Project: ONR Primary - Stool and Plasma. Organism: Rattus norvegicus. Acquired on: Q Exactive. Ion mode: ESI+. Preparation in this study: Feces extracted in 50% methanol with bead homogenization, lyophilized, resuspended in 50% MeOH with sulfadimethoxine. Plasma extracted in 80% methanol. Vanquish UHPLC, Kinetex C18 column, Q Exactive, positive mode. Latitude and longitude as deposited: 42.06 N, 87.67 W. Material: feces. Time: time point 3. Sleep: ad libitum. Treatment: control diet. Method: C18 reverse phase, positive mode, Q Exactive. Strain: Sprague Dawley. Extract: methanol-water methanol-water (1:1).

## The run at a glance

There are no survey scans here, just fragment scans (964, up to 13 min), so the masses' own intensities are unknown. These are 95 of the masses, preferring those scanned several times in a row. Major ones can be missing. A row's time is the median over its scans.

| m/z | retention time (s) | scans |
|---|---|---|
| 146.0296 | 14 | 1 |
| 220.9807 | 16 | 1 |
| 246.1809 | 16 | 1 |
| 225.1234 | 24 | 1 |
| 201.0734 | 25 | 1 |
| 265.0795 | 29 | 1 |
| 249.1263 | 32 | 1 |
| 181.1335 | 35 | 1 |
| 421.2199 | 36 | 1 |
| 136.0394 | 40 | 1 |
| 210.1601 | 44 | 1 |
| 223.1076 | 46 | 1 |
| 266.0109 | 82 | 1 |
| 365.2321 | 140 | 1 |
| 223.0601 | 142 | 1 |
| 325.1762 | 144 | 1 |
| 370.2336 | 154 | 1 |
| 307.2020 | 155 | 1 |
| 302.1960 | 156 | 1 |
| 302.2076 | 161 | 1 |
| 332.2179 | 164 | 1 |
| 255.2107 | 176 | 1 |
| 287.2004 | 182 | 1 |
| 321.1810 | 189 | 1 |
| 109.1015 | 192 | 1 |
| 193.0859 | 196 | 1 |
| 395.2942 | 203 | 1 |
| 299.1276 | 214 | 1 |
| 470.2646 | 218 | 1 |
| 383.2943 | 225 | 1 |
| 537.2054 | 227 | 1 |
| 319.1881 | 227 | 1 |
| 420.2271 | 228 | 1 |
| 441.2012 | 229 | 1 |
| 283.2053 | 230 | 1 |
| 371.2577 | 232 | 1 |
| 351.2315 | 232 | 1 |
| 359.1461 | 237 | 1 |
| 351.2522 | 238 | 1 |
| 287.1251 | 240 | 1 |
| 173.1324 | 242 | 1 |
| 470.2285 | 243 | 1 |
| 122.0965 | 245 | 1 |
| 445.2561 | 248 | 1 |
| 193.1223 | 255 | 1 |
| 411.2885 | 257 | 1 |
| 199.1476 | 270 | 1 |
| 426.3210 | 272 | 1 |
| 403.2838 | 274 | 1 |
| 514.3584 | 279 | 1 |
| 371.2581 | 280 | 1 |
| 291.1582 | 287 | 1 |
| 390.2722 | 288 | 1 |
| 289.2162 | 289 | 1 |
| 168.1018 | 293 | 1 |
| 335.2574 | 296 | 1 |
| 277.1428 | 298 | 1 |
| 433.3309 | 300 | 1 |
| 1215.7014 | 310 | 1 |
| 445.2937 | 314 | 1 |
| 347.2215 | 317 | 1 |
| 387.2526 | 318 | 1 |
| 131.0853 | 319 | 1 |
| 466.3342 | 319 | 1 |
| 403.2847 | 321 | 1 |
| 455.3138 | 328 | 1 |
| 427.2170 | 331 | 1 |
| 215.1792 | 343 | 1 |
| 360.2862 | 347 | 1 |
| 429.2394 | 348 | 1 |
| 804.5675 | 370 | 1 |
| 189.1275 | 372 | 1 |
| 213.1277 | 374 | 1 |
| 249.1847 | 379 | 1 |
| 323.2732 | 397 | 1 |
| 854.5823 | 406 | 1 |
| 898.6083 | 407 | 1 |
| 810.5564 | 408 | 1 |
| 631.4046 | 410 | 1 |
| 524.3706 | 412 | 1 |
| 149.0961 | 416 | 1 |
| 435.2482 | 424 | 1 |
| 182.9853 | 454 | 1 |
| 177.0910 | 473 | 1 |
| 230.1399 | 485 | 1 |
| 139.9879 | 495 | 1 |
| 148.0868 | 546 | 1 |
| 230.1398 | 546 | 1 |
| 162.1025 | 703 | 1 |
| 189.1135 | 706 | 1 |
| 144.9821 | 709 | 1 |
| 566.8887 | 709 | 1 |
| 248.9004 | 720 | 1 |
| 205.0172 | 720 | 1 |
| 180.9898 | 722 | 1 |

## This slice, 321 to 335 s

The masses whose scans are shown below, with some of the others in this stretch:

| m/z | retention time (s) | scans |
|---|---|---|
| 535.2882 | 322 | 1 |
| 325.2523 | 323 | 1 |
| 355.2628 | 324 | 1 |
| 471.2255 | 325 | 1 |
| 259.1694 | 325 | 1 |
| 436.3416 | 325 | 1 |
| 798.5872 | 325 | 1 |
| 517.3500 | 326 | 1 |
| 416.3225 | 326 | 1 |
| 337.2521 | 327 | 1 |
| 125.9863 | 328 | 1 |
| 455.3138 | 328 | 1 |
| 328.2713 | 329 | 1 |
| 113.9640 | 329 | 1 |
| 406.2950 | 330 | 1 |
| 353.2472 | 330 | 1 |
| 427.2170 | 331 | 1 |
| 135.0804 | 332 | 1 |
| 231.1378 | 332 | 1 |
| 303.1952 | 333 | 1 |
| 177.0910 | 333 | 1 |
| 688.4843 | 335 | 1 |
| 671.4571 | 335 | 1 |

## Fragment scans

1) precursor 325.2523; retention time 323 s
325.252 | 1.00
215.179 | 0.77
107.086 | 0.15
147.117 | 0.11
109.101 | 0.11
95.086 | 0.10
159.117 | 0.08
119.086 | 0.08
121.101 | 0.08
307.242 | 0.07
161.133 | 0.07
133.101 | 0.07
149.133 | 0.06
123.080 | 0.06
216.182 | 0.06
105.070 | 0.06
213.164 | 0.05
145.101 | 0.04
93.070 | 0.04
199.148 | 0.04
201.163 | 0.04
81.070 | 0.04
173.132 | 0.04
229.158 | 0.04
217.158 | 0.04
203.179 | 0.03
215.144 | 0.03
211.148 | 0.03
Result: Composition C23H33O+; not identified further.
Annotated peaks: 81.070 C6H9+ | 93.070 C7H9+ | 95.086 C7H11+ | 105.070 C8H9+ | 107.086 C8H11+ | 109.101 C8H13+ | 119.086 C9H11+ | 121.101 C9H13+ | 123.080 C8H11O+ | 133.101 C10H13+ | 145.101 C11H13+ | 147.117 C11H15+ | 149.133 C11H17+ | 159.117 C12H15+ | 161.133 C12H17+ | 173.132 C13H17+ | 199.148 C15H19+ | 203.179 C15H23+ | 213.164 C16H21+ | 215.179 C16H23+ | 217.158 C15H21O+ | 229.158 C16H21O+ (loss of C7H12) | 307.242 C23H31+ (loss of H2O) | 325.252 C23H33O+ precursor

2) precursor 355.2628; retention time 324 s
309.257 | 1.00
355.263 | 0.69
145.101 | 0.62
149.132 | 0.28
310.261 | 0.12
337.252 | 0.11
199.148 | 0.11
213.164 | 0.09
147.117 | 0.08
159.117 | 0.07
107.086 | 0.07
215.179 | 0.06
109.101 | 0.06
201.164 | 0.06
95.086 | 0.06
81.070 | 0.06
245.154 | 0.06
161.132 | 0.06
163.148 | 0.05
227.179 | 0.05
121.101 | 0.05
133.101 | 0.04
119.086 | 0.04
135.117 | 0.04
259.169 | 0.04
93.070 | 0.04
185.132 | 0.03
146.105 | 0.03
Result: Composition C24H35O2+; not identified further. Class: Steroids and steroid derivatives. Possibly formed in the source.
Annotated peaks: 81.070 C6H9+ | 95.086 C7H11+ | 107.086 C8H11+ | 109.101 C8H13+ | 119.086 C9H11+ | 121.101 C9H13+ | 133.101 C10H13+ | 135.117 C10H15+ | 145.101 C11H13+ | 147.117 C11H15+ | 149.132 C11H17+ | 159.117 C12H15+ | 161.132 C12H17+ | 163.148 C12H19+ | 199.148 C15H19+ | 201.164 C15H21+ | 213.164 C16H21+ | 215.179 C16H23+ | 227.179 C17H23+ | 245.154 C16H21O2+ | 259.169 C17H23O2+ (loss of C7H12) | 309.257 C23H33+ (loss of CH2O2) | 337.252 C24H33O+ (loss of H2O) | 355.263 C24H35O2+ precursor

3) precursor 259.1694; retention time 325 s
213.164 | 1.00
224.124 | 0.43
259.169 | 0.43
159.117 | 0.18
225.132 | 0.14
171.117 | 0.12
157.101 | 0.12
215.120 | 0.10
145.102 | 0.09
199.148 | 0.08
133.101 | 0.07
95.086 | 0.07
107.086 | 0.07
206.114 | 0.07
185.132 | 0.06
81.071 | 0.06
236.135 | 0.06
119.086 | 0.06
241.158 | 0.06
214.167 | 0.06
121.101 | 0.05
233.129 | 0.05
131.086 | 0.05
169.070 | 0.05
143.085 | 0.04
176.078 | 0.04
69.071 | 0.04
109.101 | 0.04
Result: Composition C17H23O2+; not identified further.
Annotated peaks: 81.071 C6H9+ | 95.086 C7H11+ | 107.086 C8H11+ | 119.086 C9H11+ | 121.101 C9H13+ | 131.086 C10H11+ | 133.101 C10H13+ | 143.085 C11H11+ | 145.102 C11H13+ | 157.101 C12H13+ | 159.117 C12H15+ | 171.117 C13H15+ (loss of C4H8O2) | 185.132 C14H17+ (loss of C3H6O2) | 199.148 C15H19+ (loss of C2H4O2) | 213.164 C16H21+ (loss of CH2O2) | 241.158 C17H21O+ (loss of H2O) | 259.169 C17H23O2+ precursor

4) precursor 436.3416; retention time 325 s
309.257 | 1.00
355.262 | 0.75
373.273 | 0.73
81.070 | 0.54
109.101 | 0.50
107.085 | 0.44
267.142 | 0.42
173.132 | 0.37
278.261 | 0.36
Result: Likely formula C26H42O4 ([M+NH4]+, ion C26H46NO4+). Class: Steroids and steroid derivatives.
Chance of each structure for C26H42O4 [M+NH4]+: CCOC(=O)CCC(C)C1CCC2C3CCC4CC(O)CCC4(C)C3CC(=O)C12C (in silico): 15% | COC(=O)CCC(C)C1CCC2C3CCC4CC(OC)CCC4(C)C3CC(=O)C12C: 11% | other: 74%
Annotated peaks: 81.070 C6H9+ | 107.085 C8H11+ | 109.101 C8H13+ | 173.132 C13H17+ | 309.257 C23H33+ | 373.273 C24H37O3+

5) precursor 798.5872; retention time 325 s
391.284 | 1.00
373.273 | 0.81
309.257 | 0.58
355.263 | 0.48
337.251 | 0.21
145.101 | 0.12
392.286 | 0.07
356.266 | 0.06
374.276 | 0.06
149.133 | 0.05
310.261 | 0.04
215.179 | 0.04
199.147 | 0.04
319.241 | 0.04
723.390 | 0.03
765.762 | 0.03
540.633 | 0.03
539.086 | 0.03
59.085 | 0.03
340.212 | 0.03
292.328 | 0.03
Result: Composition C48H80NO8+; not identified further. Another ion of the same compound would help confirm this.
Annotated peaks: 145.101 C11H13+ | 149.133 C11H17+ | 309.257 C23H33+ | 355.263 C24H35O2+ | 373.273 C24H37O3+ | 391.284 C24H39O4+

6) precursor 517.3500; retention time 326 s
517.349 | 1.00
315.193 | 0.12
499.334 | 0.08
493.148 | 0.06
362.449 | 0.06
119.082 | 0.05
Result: Ion formula probably C29H50NaO6+. A better scan would help confirm this.

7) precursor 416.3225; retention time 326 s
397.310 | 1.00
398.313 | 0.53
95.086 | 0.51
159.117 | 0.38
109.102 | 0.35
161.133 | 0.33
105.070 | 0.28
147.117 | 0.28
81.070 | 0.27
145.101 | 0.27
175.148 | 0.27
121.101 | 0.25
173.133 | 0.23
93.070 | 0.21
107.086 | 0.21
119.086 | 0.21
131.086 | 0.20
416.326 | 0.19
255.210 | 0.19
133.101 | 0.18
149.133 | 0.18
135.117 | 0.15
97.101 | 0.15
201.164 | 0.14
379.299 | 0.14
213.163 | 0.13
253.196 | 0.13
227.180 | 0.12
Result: Ion formula probably C27H43O3+. The selected precursor is its M+1 isotope peak.

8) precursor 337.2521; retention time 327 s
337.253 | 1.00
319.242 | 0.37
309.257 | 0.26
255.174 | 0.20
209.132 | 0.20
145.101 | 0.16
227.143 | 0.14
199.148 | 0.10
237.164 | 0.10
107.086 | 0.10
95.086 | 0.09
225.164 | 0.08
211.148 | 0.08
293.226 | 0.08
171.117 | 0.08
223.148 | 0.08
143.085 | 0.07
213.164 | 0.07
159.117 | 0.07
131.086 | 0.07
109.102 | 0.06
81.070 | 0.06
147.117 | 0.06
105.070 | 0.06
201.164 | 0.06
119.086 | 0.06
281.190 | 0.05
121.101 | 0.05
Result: Composition C24H33O+; not identified further.
Annotated peaks: 81.070 C6H9+ | 95.086 C7H11+ | 105.070 C8H9+ | 107.086 C8H11+ | 109.102 C8H13+ | 119.086 C9H11+ | 121.101 C9H13+ | 131.086 C10H11+ | 143.085 C11H11+ | 145.101 C11H13+ | 147.117 C11H15+ | 159.117 C12H15+ | 171.117 C13H15+ | 199.148 C15H19+ | 201.164 C15H21+ | 209.132 C16H17+ | 211.148 C16H19+ | 213.164 C16H21+ | 223.148 C17H19+ | 225.164 C17H21+ | 227.143 C16H19O+ | 237.164 C18H21+ | 255.174 C18H23O+ (loss of C6H10) | 281.190 C20H25O+ (loss of C4H8) | 293.226 C22H29+ (loss of C2H4O) | 309.257 C23H33+ (loss of CO) | 319.242 C24H31+ (loss of H2O) | 337.253 C24H33O+ precursor

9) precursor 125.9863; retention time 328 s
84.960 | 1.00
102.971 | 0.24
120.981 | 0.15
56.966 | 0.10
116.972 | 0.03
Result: Likely calcium adduct ion: CaC3H4NO2+.

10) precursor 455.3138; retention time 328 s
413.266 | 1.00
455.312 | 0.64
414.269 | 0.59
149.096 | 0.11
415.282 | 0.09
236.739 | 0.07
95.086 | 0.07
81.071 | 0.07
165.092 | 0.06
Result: Ion formula probably C27H44NaO4+. A better scan would help confirm this.
Chance of each structure for C27H44O4 [M+Na]+: Calcitetrol, C=C1C(=CC=C2CCCC3(C)C2CCC3C(C)CCC(O)C(C)(C)O)CC(O)CC1O: 10% | other: 90%
Annotated peaks: 81.071 C6H9+ | 95.086 C7H11+ | 149.096 C10H13O+ | 165.092 C10H13O2+ | 413.266 C24H38NaO4+ (loss of C3H6) | 415.282 C24H40NaO4+ (loss of C3H4) | 455.312 C27H44NaO4+ precursor

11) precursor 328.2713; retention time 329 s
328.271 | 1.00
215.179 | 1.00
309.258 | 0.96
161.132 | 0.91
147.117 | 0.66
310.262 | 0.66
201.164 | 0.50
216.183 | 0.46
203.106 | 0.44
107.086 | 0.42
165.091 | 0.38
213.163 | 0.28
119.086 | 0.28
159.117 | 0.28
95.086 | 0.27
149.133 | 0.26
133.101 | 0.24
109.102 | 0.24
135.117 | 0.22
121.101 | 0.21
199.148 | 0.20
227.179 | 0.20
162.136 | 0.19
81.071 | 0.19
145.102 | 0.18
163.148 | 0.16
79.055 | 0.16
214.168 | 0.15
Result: Ion formula probably C23H35O+. The selected precursor is its M+1 isotope peak.

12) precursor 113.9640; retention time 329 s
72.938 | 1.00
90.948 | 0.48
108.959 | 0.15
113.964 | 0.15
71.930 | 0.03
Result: Likely iron adduct ion: FeC2H4NO+.

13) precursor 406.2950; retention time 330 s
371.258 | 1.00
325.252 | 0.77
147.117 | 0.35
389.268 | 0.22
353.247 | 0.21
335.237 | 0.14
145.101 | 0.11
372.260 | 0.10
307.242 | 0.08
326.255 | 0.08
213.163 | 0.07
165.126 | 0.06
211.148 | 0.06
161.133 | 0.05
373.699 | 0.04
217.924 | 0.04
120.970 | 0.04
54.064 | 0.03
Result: Composition C24H40NO4+; not identified further. Class: Steroids and steroid derivatives.
Annotated peaks: 145.101 C11H13+ | 147.117 C11H15+ | 161.133 C12H17+ | 211.148 C16H19+ | 213.163 C16H21+ | 307.242 C23H31+ | 325.252 C23H33O+ | 335.237 C24H31O+ | 353.247 C24H33O2+ (loss of 2 H2O + NH3) | 371.258 C24H35O3+ (loss of H2O + NH3) | 389.268 C24H37O4+ (loss of NH3)

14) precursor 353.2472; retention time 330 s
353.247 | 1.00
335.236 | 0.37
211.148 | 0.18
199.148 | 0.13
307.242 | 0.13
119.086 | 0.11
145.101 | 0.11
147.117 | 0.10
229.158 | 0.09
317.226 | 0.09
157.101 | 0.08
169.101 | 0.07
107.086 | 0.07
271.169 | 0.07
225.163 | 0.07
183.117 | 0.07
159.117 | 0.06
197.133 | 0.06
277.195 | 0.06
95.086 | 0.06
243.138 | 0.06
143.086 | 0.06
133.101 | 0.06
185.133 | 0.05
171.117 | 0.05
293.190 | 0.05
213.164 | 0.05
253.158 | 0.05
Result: Composition C24H33O2+; not identified further. Possibly formed in the source.
Annotated peaks: 95.086 C7H11+ | 107.086 C8H11+ | 119.086 C9H11+ | 133.101 C10H13+ | 143.086 C11H11+ | 145.101 C11H13+ | 147.117 C11H15+ | 157.101 C12H13+ | 159.117 C12H15+ | 169.101 C13H13+ | 171.117 C13H15+ | 183.117 C14H15+ | 185.133 C14H17+ | 197.133 C15H17+ | 199.148 C15H19+ | 211.148 C16H19+ | 213.164 C16H21+ | 225.163 C17H21+ | 229.158 C16H21O+ | 243.138 C16H19O2+ | 253.158 C18H21O+ | 271.169 C18H23O2+ (loss of C6H10) | 277.195 C21H25+ (loss of C3H8O2) | 293.190 C21H25O+ (loss of C3H8O) | 307.242 C23H31+ (loss of CH2O2) | 317.226 C24H29+ (loss of 2 H2O) | 335.236 C24H31O+ (loss of H2O) | 353.247 C24H33O2+ precursor

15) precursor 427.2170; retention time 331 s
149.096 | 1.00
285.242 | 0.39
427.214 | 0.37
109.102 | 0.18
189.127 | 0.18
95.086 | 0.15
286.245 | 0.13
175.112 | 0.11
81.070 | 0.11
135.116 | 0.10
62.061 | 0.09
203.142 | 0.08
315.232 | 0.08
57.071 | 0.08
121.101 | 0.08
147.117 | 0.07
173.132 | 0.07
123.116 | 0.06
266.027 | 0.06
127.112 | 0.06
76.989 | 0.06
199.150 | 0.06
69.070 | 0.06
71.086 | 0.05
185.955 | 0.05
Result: Low-mass fragments fit 173.132 C13H17+, 149.096 C10H13O+, 147.117 C11H15+, 127.112 C8H15O+, 123.116 C9H15+, 121.101 C9H13+, 109.102 C8H13+, 95.086 C7H11+, 81.070 C6H9+, 71.086 C5H11+, 69.070 C5H9+, 62.061 C2H8NO+.

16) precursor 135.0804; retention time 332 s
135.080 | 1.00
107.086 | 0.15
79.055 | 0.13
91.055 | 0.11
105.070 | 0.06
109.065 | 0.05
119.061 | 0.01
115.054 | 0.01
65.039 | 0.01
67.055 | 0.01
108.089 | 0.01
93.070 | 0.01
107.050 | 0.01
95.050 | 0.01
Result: Composition C9H11O+; not identified further.
Annotated peaks: 65.039 C5H5+ (loss of C4H6O) | 67.055 C5H7+ (loss of C4H4O) | 79.055 C6H7+ (loss of C3H4O) | 91.055 C7H7+ (loss of C2H4O) | 105.070 C8H9+ (loss of CH2O) | 107.086 C8H11+ (loss of CO) | 109.065 C7H9O+ (loss of C2H2) | 135.080 C9H11O+ precursor

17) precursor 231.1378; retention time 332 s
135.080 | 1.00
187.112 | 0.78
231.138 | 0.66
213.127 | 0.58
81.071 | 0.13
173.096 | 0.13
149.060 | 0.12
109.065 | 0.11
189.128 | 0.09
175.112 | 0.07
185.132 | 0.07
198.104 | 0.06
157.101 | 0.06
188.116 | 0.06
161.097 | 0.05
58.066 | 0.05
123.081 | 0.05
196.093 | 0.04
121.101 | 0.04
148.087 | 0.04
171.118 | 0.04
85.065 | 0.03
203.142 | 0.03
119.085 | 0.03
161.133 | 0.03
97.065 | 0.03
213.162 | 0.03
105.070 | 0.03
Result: Composition C15H19O2+; not identified further.
Chance of each structure for C15H20O3 [M+H-H2O]+: Cc1ccc2c(c1C)OC(C)(CCC(=O)O)CC2: 16% | other: 84%
Annotated peaks: 81.071 C6H9+ | 109.065 C7H9O+ | 121.101 C9H13+ | 123.081 C8H11O+ | 135.080 C9H11O+ (loss of C6H8O) | 149.060 C9H9O2+ (loss of C6H10) | 157.101 C12H13+ (loss of C3H6O2) | 161.097 C11H13O+ (loss of C4H6O) | 173.096 C12H13O+ (loss of C3H6O) | 175.112 C12H15O+ (loss of C3H4O) | 185.132 C14H17+ (loss of CH2O2) | 187.112 C13H15O+ (loss of C2H4O) | 189.128 C13H17O+ (loss of C2H2O) | 213.127 C15H17O+ (loss of H2O) | 231.138 C15H19O2+ precursor

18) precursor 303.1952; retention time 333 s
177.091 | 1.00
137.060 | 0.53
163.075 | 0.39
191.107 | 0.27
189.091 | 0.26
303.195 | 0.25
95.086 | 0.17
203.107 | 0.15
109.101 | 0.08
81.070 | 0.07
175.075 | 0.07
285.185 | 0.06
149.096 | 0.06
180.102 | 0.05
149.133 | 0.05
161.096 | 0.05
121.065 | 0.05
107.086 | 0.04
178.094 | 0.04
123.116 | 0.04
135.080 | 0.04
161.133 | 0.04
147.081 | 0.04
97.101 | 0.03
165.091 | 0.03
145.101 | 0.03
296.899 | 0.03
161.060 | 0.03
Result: Composition C19H27O3+; not identified further.
Annotated peaks: 81.070 C6H9+ | 95.086 C7H11+ | 107.086 C8H11+ | 109.101 C8H13+ | 121.065 C8H9O+ | 137.060 C8H9O2+ | 149.096 C10H13O+ | 149.133 C11H17+ | 161.096 C11H13O+ | 163.075 C10H11O2+ | 175.075 C11H11O2+ | 177.091 C11H13O2+ | 189.091 C12H13O2+ | 191.107 C12H15O2+ | 203.107 C13H15O2+ | 285.185 C19H25O2+ (loss of H2O) | 303.195 C19H27O3+ precursor

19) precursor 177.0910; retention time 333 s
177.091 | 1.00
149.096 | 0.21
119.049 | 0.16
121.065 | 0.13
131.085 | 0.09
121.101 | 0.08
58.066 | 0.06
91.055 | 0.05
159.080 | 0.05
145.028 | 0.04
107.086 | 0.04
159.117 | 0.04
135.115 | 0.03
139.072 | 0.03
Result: Composition C11H13O2+; not identified further.
Annotated peaks: 91.055 C7H7+ (loss of C4H6O2) | 107.086 C8H11+ (loss of C3H2O2) | 119.049 C8H7O+ (loss of C3H6O) | 121.065 C8H9O+ (loss of C3H4O) | 121.101 C9H13+ (loss of C2O2) | 131.085 C10H11+ (loss of CH2O2) | 149.096 C10H13O+ (loss of CO) | 159.080 C11H11O+ (loss of H2O) | 177.091 C11H13O2+ precursor

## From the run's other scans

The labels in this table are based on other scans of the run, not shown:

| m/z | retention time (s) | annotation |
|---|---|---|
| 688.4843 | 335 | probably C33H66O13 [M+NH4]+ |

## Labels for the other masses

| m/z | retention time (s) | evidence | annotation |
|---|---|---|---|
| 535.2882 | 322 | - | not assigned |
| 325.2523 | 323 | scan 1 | C23H33O+ |
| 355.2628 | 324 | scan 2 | C24H35O2+ |
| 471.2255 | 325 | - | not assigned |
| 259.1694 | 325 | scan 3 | C17H23O2+ |
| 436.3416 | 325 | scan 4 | probably C26H42O4 [M+NH4]+ |
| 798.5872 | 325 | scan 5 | probably C48H80NO8+ |
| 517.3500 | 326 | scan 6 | tentatively C29H50NaO6+ |
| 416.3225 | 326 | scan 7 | perhaps an isotope peak of C27H43O3+ |
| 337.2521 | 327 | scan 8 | C24H33O+ |
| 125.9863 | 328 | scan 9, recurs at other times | probably a calcium adduct ion (perhaps background, or a peak's tail) |
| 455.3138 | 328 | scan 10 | tentatively C27H44NaO4+ |
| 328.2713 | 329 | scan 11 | perhaps an isotope peak of C23H35O+ |
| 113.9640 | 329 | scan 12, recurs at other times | probably an iron adduct ion (perhaps background, or a peak's tail) |
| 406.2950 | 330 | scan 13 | C24H40NO4+ |
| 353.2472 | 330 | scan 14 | C24H33O2+ |
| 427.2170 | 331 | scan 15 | not assigned |
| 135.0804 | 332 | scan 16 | C9H11O+ |
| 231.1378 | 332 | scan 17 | C15H19O2+ |
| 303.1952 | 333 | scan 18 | C19H27O3+ |
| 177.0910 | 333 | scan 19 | C11H13O2+ |
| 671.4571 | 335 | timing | probably [M+H]+ of the molecule that gives 688.4843 (C33H66O13) |

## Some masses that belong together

- At 335 s, 2 masses probably come from one molecule, C33H66O13: 688.4843 [M+NH4]+ and 671.4571 [M+H]+.